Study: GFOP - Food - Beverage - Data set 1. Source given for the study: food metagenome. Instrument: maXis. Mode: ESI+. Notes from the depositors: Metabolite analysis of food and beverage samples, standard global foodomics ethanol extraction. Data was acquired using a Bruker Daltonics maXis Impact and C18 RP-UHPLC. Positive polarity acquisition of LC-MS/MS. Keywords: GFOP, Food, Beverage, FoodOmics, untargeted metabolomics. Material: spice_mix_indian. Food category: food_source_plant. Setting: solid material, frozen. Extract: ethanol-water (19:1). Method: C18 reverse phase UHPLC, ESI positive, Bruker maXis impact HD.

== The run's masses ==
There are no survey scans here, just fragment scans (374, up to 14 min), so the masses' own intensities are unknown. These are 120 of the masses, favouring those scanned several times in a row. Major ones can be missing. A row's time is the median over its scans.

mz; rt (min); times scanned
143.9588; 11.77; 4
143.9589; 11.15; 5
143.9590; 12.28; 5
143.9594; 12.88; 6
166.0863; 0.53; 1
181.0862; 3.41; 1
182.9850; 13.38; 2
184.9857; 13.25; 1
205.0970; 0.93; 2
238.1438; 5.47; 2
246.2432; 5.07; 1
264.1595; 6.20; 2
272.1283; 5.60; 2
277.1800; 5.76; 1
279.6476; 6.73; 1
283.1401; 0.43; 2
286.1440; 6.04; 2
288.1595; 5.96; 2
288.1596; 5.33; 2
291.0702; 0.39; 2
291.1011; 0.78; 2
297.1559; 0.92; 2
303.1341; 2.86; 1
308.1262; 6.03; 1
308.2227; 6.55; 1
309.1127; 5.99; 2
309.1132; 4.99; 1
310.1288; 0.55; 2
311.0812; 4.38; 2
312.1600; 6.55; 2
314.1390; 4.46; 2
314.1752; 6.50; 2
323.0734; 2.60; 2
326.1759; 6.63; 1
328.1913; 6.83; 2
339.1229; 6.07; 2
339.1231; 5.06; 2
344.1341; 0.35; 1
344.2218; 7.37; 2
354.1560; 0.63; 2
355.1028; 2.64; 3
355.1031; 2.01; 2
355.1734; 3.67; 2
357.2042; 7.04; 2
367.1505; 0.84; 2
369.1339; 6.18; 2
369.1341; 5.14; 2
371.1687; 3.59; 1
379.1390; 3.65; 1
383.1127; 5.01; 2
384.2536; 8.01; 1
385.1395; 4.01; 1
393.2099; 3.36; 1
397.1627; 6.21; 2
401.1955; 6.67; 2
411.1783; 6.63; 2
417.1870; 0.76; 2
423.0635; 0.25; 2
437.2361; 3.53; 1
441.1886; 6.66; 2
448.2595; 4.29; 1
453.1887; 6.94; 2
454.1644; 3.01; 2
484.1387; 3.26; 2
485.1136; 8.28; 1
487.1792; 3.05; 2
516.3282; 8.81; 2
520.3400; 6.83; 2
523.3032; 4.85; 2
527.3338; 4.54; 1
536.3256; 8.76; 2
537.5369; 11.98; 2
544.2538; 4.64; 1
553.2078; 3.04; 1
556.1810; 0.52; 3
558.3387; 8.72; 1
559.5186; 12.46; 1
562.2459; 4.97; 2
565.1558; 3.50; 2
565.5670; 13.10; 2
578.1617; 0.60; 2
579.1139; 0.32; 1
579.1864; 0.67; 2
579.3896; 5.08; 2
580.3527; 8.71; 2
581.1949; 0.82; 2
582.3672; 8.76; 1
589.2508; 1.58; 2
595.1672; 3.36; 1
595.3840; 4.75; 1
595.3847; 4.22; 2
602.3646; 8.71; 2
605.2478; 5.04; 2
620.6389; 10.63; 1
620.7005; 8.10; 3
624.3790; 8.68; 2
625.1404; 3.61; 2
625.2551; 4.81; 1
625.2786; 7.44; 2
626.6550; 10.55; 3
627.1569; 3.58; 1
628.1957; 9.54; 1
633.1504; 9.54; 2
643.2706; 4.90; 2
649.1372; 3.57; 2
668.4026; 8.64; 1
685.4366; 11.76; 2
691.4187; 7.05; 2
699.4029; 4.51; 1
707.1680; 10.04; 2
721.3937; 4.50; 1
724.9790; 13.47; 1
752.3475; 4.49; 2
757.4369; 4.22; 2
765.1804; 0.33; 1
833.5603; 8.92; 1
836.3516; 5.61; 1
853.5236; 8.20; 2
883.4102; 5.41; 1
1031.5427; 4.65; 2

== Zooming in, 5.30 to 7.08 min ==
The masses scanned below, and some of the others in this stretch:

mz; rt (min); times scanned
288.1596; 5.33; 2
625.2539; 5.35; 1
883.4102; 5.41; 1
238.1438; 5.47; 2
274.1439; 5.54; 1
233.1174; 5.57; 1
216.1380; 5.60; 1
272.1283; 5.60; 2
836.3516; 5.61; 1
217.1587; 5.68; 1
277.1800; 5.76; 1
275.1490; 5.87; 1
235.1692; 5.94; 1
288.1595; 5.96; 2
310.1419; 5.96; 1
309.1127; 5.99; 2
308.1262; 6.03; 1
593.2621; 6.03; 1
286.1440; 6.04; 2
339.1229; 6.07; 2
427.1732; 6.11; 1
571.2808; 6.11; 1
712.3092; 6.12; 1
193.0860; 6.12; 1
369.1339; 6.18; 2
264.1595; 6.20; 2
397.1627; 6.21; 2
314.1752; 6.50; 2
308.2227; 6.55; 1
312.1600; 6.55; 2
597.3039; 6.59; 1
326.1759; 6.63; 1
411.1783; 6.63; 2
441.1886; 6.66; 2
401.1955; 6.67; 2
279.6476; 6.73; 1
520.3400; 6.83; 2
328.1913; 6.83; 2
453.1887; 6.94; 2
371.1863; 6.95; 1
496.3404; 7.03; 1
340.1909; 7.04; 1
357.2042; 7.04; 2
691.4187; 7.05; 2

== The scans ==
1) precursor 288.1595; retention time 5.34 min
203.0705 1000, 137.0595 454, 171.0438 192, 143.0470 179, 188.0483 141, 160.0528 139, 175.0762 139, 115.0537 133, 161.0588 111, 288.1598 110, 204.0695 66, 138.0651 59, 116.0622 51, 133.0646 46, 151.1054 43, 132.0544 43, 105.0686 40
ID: Composition C17H22NO3+; not identified further.
Assigned peaks: m/z 115.0537 C9H7+ | m/z 133.0646 C9H9O+ | m/z 137.0595 C8H9O2+ | m/z 160.0528 C10H8O2+• | m/z 161.0588 C10H9O2+ | m/z 171.0438 C11H7O2+ | m/z 175.0762 C11H11O2+ | m/z 203.0705 C12H11O3+ | m/z 288.1598 precursor

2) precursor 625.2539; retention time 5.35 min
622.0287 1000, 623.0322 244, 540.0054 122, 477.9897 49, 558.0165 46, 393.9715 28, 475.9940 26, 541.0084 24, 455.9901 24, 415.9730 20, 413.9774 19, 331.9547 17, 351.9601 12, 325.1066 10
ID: Tentative composition C36H37N2O8+. Some main peaks are unassigned, so the spectrum may be mixed.

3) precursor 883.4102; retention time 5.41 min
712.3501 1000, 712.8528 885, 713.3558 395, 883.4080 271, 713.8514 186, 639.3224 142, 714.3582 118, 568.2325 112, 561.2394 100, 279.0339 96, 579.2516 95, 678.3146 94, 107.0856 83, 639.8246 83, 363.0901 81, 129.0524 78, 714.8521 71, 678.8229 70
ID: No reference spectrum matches. No confident formula. By mass alone: 107.0856 C8H11+.

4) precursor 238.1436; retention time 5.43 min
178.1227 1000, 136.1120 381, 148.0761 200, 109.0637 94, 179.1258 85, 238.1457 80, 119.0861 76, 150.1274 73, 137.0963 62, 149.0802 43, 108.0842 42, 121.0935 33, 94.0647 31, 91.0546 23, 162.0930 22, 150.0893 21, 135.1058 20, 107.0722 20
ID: Likely formula C13H19NO3 ([M+H]+, ion C13H20NO3+).
Assigned peaks: m/z 119.0861 C9H11+ | m/z 136.1120 C9H14N+ | m/z 137.0963 C9H13O+ | m/z 148.0761 C9H10NO+ | m/z 150.1274 C10H16N+ | m/z 178.1227 C11H16NO+ | m/z 238.1457 precursor

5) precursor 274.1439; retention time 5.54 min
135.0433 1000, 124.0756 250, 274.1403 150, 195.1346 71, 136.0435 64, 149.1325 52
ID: [M+H]+ of C16H19NO3, probably Piperamide-C5:1, O=C(C=CCCc1ccc2c(c1)OCO2)N1CCCC1.
Assigned peaks: m/z 124.0756 C7H10NO+ (piece *C=CC(=O)N1CCCC1) | m/z 135.0433 C8H7O2+ methylenedioxybenzyl or methoxybenzoyl | m/z 149.1325 C11H17+
Structure candidates for C16H19NO3 [M+H]+, most likely first: Piperamide-C5:1, O=C(C=CCCc1ccc2c(c1)OCO2)N1CCCC1 (0.71) | not listed (0.29)

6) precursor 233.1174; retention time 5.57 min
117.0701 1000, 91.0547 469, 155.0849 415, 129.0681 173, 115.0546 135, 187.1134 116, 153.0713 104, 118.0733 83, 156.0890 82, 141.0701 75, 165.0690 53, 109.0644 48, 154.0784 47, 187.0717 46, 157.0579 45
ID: Level 2: Dihydrokavain | C14H16O3 | [M+H]+ | COC1=CC(=O)OC(CCc2ccccc2)C1 No standard was run, so an isomer is possible.
Assigned peaks: m/z 91.0547 C7H7+ benzyl/tropylium | m/z 109.0644 C7H9O+ | m/z 115.0546 C9H7+ | m/z 117.0701 C9H9+ | m/z 141.0701 C11H9+ | m/z 155.0849 C12H11+ | m/z 165.0690 C13H9+

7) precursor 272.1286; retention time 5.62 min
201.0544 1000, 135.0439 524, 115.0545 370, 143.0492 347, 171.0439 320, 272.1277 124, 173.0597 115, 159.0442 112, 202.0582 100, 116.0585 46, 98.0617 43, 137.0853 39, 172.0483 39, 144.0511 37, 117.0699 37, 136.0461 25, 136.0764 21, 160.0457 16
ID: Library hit: Piperyline; C16H17NO3; [M+H]+; O=C(C=CC=Cc1ccc2c(c1)OCO2)N1CCCC1. Stereochemistry is not determined.
Assigned peaks: m/z 115.0545 C9H7+ | m/z 117.0699 C9H9+ | m/z 135.0439 C8H7O2+ | m/z 136.0764 C8H10NO+ | m/z 143.0492 C10H7O+ | m/z 159.0442 C10H7O2+ | m/z 171.0439 C11H7O2+ | m/z 173.0597 C11H9O2+ (piece *C=CC=Cc1ccc2c(c1)OCO2) | m/z 201.0544 C12H9O3+ (piece *C(=O)C=CC=Cc1ccc2c(c1)OCO2) | m/z 272.1277 precursor

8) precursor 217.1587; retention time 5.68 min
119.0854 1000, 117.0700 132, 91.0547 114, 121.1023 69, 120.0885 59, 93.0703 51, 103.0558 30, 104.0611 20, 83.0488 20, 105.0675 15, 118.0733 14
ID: Tentatively ar-Turmerone, CC(C)=CC(=O)CC(C)c1ccc(C)cc1 or a related isomer (C15H20O, [M+H]+).
Assigned peaks: m/z 91.0547 C7H7+ | m/z 93.0703 C7H9+ | m/z 117.0700 C9H9+ | m/z 119.0854 C9H11+
Structure candidates for C15H20O [M+H]+, most likely first: ar-Turmerone, CC(C)=CC(=O)CC(C)c1ccc(C)cc1 (0.47) | not listed (0.53)

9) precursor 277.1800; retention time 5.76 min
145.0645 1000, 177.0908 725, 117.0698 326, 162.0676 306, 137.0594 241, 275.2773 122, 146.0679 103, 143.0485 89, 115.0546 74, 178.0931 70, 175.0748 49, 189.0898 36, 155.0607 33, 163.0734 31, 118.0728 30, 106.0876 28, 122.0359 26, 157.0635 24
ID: 6-Gingerol, C17H26O4, [M+H-H2O]+, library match (level 2). SMILES CCCCCC(O)CC(=O)CCc1ccc(O)c(OC)c1.
Assigned peaks: m/z 115.0546 C9H7+ | m/z 117.0698 C9H9+ | m/z 137.0594 C8H9O2+ | m/z 143.0485 C10H7O+ | m/z 145.0645 C10H9O+ | m/z 162.0676 C10H10O2+• | m/z 175.0748 C11H11O2+ | m/z 177.0908 C11H13O2+

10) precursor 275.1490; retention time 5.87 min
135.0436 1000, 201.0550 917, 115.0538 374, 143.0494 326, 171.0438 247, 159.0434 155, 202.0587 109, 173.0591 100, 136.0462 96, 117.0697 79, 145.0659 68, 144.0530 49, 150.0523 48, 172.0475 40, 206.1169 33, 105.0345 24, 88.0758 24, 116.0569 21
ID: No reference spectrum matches. No confident formula.

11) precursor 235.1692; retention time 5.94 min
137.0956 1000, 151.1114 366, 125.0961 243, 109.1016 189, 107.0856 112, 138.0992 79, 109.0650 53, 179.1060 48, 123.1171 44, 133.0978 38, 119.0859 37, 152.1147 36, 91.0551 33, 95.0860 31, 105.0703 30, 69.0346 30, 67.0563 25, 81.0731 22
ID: Likely formula C15H22O2 ([M+H]+, ion C15H23O2+).
Assigned peaks: m/z 107.0856 C8H11+ | m/z 109.0650 C7H9O+ | m/z 109.1016 C8H13+ | m/z 123.1171 C9H15+ | m/z 125.0961 C8H13O+ | m/z 137.0956 C9H13O+ | m/z 151.1114 C10H15O+ | m/z 179.1060 C11H15O2+
Structure candidates for C15H22O2 [M+H]+, most likely first: CC(C)=CC(=O)CC(C)C1CCC(C)=CC1=O (0.29) | not listed (0.71)

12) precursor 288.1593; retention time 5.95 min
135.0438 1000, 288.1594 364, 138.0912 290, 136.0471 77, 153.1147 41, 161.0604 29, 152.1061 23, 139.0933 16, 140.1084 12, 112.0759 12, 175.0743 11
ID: Putatively Piperanine (C17H21NO3, [M+H]+): C1CCCCN1C(=O)C=CCCc1ccc2c(c1)OCO2 A positional isomer or stereoisomer could give the same spectrum.
Assigned peaks: m/z 135.0438 C8H7O2+ methylenedioxybenzyl or methoxybenzoyl | m/z 138.0912 C8H12NO+ (piece *C=CC(=O)N1CCCCC1) | m/z 152.1061 C9H14NO+ (piece *CC=CC(=O)N1CCCCC1) | m/z 161.0604 C10H9O2+ | m/z 288.1594 precursor

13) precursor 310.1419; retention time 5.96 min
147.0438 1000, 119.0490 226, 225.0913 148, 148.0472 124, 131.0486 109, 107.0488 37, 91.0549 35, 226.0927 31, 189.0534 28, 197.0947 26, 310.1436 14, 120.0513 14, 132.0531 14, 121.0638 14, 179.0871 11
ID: Elutes with scan 12, and the two masses fit one molecule, C17H21NO3, as [M+H]+ there and [M+Na]+ here. [M+Na]+ of C17H21NO3, probably Piperanine, O=C(C=CCCc1ccc2c(c1)OCO2)N1CCCCC1. Another ion of the same compound would help confirm this.
Assigned peaks: m/z 119.0490 C8H7O+ | m/z 131.0486 C9H7O+ | m/z 147.0438 C9H7O2+ | m/z 225.0913 C15H13O2+ | m/z 310.1436 precursor

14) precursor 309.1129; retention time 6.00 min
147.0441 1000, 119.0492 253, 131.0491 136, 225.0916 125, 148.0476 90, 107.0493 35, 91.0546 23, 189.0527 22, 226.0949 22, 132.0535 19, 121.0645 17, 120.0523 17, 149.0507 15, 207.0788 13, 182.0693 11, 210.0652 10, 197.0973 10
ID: [M+H]+ of Bisdemethoxycurcumin (C19H16O4); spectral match. c1(C=CC(=O)CC(=O)C=Cc2ccc(O)cc2)ccc(O)cc1.
Assigned peaks: m/z 91.0546 C7H7+ benzyl/tropylium | m/z 107.0493 C7H7O+ | m/z 119.0492 C8H7O+ (piece *C=Cc1ccc(O)cc1) | m/z 121.0645 C8H9O+ (piece *C=Cc1ccc(O)cc1) | m/z 131.0491 C9H7O+ | m/z 147.0441 C9H7O2+ coumaroyl acylium | m/z 225.0916 C15H13O2+

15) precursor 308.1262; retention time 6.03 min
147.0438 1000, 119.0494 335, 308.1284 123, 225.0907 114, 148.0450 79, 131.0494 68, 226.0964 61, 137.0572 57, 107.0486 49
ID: [M+Na]+ of C17H19NO3, probably Piperine, O=C(C=CC=Cc1ccc2c(c1)OCO2)N1CCCCC1. Another ion of the same compound would help confirm this.
Assigned peaks: m/z 107.0486 C7H7O+ | m/z 119.0494 C8H7O+ | m/z 131.0494 C9H7O+ | m/z 137.0572 C6H10NaO2+ | m/z 147.0438 C9H7O2+ (piece *C=Cc1ccc2c(c1)OCO2) | m/z 225.0907 C15H13O2+ | m/z 308.1284 precursor

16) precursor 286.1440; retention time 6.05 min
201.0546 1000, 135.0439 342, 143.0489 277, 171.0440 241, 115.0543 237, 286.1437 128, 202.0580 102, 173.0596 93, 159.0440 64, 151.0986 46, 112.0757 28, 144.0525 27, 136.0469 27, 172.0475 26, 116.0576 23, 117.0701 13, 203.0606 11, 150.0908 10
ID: Comes out with scan 15, and together they fit one molecule, C17H19NO3, as [M+Na]+ there and [M+H]+ here. Neutral formula C17H19NO3 ([M+H]+); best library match Piperine, SMILES O=C(C=CC=Cc1ccc2c(c1)OCO2)N1CCCCC1.
Assigned peaks: m/z 112.0757 C6H10NO+ (piece *C(=O)N1CCCCC1) | m/z 115.0543 C9H7+ | m/z 117.0701 C9H9+ | m/z 135.0439 C8H7O2+ | m/z 143.0489 C10H7O+ | m/z 150.0908 C9H12NO+ | m/z 159.0440 C10H7O2+ | m/z 171.0440 C11H7O2+ | m/z 173.0596 C11H9O2+ (piece *C=CC=Cc1ccc2c(c1)OCO2) | m/z 201.0546 C12H9O3+ (piece *C(=O)C=CC=Cc1ccc2c(c1)OCO2) | m/z 286.1437 precursor

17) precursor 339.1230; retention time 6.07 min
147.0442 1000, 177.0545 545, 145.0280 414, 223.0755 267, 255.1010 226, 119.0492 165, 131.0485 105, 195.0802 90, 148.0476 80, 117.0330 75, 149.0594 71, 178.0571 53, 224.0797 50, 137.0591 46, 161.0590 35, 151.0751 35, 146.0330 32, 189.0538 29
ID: Neutral formula C20H18O5 ([M+H]+); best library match Demethoxycurcumin, SMILES COc1cc(C=CC(=O)CC(=O)C=Cc2ccc(O)cc2)ccc1O. Isomers are not excluded.
Assigned peaks: m/z 117.0330 C8H5O+ | m/z 119.0492 C8H7O+ (piece *C=Cc1ccc(O)cc1) | m/z 131.0485 C9H7O+ | m/z 137.0591 C8H9O2+ | m/z 145.0280 C9H5O2+ | m/z 147.0442 C9H7O2+ coumaroyl acylium | m/z 149.0594 C9H9O2+ | m/z 151.0751 C9H11O2+ | m/z 161.0590 C10H9O2+ (piece *CC(=O)C=Cc1ccc(O)cc1) | m/z 177.0545 C10H9O3+ feruloyl acylium | m/z 189.0538 C11H9O3+ | m/z 195.0802 C14H11O+ | m/z 223.0755 C15H11O2+ | m/z 255.1010 C16H15O3+

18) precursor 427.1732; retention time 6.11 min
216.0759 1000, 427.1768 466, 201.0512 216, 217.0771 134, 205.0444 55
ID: Likely formula C22H28O7 ([M+Na]+, ion C22H28NaO7+). This scan alone may not settle the call.
Assigned peaks: m/z 216.0759 C11H13NaO3+• | m/z 427.1768 precursor

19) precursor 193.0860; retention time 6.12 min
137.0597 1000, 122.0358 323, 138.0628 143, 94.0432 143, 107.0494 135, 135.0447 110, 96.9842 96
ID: Composition C11H13O3+; not identified further.
Assigned peaks: m/z 107.0494 C7H7O+ | m/z 122.0358 C7H6O2+• | m/z 135.0447 C8H7O2+ | m/z 137.0597 C8H9O2+

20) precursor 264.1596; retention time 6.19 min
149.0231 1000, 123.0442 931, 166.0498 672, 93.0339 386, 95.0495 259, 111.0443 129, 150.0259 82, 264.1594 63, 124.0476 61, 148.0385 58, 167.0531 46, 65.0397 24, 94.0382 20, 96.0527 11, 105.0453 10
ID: Composition C15H22NO3+; not identified further.
Assigned peaks: m/z 93.0339 C6H5O+ | m/z 95.0495 C6H7O+ | m/z 111.0443 C6H7O2+ | m/z 123.0442 C7H7O2+ | m/z 148.0385 C8H6NO2+ | m/z 149.0231 C8H5O3+ | m/z 166.0498 C8H8NO3+ | m/z 264.1594 precursor

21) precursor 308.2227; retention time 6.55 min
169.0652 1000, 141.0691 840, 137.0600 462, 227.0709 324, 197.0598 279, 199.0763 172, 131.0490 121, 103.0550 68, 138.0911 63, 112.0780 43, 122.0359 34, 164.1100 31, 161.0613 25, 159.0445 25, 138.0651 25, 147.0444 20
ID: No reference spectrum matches. No confident formula. By mass alone: 138.0911 C8H12NO+, 137.0600 C8H9O2+.

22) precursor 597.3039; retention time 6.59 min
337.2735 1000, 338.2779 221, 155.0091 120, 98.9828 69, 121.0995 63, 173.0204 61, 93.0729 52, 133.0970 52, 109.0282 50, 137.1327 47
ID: Tentatively the lipid LPI 18:2 (C27H49O12P, [M+H]+). This scan alone may not settle the call.
Assigned peaks: m/z 109.0282 C6H5O2+ | m/z 137.1327 C10H17+ | m/z 173.0204 C3H10O6P+ | m/z 337.2735 C21H37O3+

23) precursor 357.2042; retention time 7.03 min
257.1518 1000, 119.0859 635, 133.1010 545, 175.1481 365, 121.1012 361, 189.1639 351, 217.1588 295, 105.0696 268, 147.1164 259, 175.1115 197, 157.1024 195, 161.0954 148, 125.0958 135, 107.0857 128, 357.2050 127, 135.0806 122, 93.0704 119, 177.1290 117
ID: Likely formula C20H30O4 ([M+Na]+, ion C20H30NaO4+).
Assigned peaks: m/z 93.0704 C7H9+ | m/z 105.0696 C8H9+ | m/z 107.0857 C8H11+ | m/z 119.0859 C9H11+ | m/z 121.1012 C9H13+ | m/z 125.0958 C8H13O+ | m/z 133.1010 C10H13+ | m/z 135.0806 C9H11O+ | m/z 147.1164 C11H15+ | m/z 161.0954 C11H13O+ | m/z 175.1115 C12H15O+ | m/z 175.1481 C13H19+ | m/z 189.1639 C14H21+ | m/z 217.1588 C15H21O+ | m/z 257.1518 C15H22NaO2+ | m/z 357.2050 precursor
Structure candidates for C20H30O4 [M+Na]+, most likely first: Crispanone, CC=C(C)C(=O)OC1C=C(C)CCC2(O)C(C(C)C)CC(=O)C12C (0.18) | Lapidine, CC=C(C)C(=O)OC1CC(C)=CC(=O)C2(C)CCC(O)(C(C)C)C12 (0.09) | not listed (0.73)

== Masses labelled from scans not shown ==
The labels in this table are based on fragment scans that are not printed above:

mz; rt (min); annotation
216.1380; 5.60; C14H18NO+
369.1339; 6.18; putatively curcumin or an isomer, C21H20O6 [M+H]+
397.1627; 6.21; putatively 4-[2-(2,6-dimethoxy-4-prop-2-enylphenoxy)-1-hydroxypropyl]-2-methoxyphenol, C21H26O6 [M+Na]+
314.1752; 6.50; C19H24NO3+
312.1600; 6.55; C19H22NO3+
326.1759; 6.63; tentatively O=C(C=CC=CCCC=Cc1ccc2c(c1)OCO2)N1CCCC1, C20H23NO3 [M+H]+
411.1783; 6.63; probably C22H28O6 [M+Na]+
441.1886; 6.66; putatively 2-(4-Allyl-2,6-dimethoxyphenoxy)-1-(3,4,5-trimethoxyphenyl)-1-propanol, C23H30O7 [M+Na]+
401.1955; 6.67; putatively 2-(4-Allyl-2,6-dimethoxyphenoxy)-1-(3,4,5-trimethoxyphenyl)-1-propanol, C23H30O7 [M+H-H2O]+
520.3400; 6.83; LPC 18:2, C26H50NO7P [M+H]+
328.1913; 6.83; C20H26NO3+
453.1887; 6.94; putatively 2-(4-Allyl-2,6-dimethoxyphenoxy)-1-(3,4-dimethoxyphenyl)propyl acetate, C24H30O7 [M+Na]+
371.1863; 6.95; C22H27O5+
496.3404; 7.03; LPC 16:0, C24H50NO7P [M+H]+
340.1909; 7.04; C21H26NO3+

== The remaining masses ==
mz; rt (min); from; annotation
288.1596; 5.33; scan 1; C17H22NO3+
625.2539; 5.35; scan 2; tentatively C36H37N2O8+ (the spectrum may be mixed)
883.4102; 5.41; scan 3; unknown
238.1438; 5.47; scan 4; probably C13H19NO3 [M+H]+
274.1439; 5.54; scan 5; likely Piperamide-C5:1, C16H19NO3 [M+H]+
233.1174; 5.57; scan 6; putatively Dihydrokavain, C14H16O3 [M+H]+
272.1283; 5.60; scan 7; putatively Piperyline, C16H17NO3 [M+H]+
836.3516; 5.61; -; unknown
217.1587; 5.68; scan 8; tentatively ar-Turmerone or an isomer, C15H20O [M+H]+
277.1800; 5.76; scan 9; putatively 6-Gingerol, C17H26O4 [M+H-H2O]+
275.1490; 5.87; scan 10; unknown
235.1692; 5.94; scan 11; probably C15H22O2 [M+H]+
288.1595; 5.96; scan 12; putatively Piperanine, C17H21NO3 [M+H]+
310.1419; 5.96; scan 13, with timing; probably [M+Na]+ of the molecule that gives 288.1595 (putatively Piperanine)
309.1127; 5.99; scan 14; putatively Bisdemethoxycurcumin, C19H16O4 [M+H]+
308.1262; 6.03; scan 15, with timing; probably [M+Na]+ of the molecule that gives 286.1440 (putatively Piperine)
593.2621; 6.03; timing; probably [2M+Na]+ of the molecule that gives 286.1440 (putatively Piperine)
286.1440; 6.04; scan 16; putatively Piperine, C17H19NO3 [M+H]+
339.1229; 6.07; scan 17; putatively Demethoxycurcumin, C20H18O5 [M+H]+
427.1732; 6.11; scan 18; probably C22H28O7 [M+Na]+
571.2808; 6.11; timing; probably [2M+H]+ of the molecule that gives 286.1440 (putatively Piperine)
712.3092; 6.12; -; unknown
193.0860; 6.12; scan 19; C11H13O3+
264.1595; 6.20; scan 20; C15H22NO3+
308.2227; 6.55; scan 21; unknown
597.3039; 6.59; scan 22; tentatively LPI 18:2, C27H49O12P [M+H]+
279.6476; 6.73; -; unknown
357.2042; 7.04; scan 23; probably C20H30O4 [M+Na]+
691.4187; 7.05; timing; probably [2M+Na]+ of the molecule that gives 357.2042 (C20H30O4)

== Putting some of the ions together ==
- At 5.96 min, 2 masses probably come from one molecule, putatively Piperanine (C17H21NO3): 288.1595 [M+H]+ and 310.1419 [M+Na]+.
- At 6.04 min, 4 masses probably come from one molecule, putatively Piperine (C17H19NO3): 286.1440 [M+H]+, 308.1262 [M+Na]+, 571.2808 [2M+H]+ and 593.2621 [2M+Na]+.
- At 7.04 min, 2 masses probably come from one molecule, C20H30O4: 357.2042 [M+Na]+ and 691.4187 [2M+Na]+.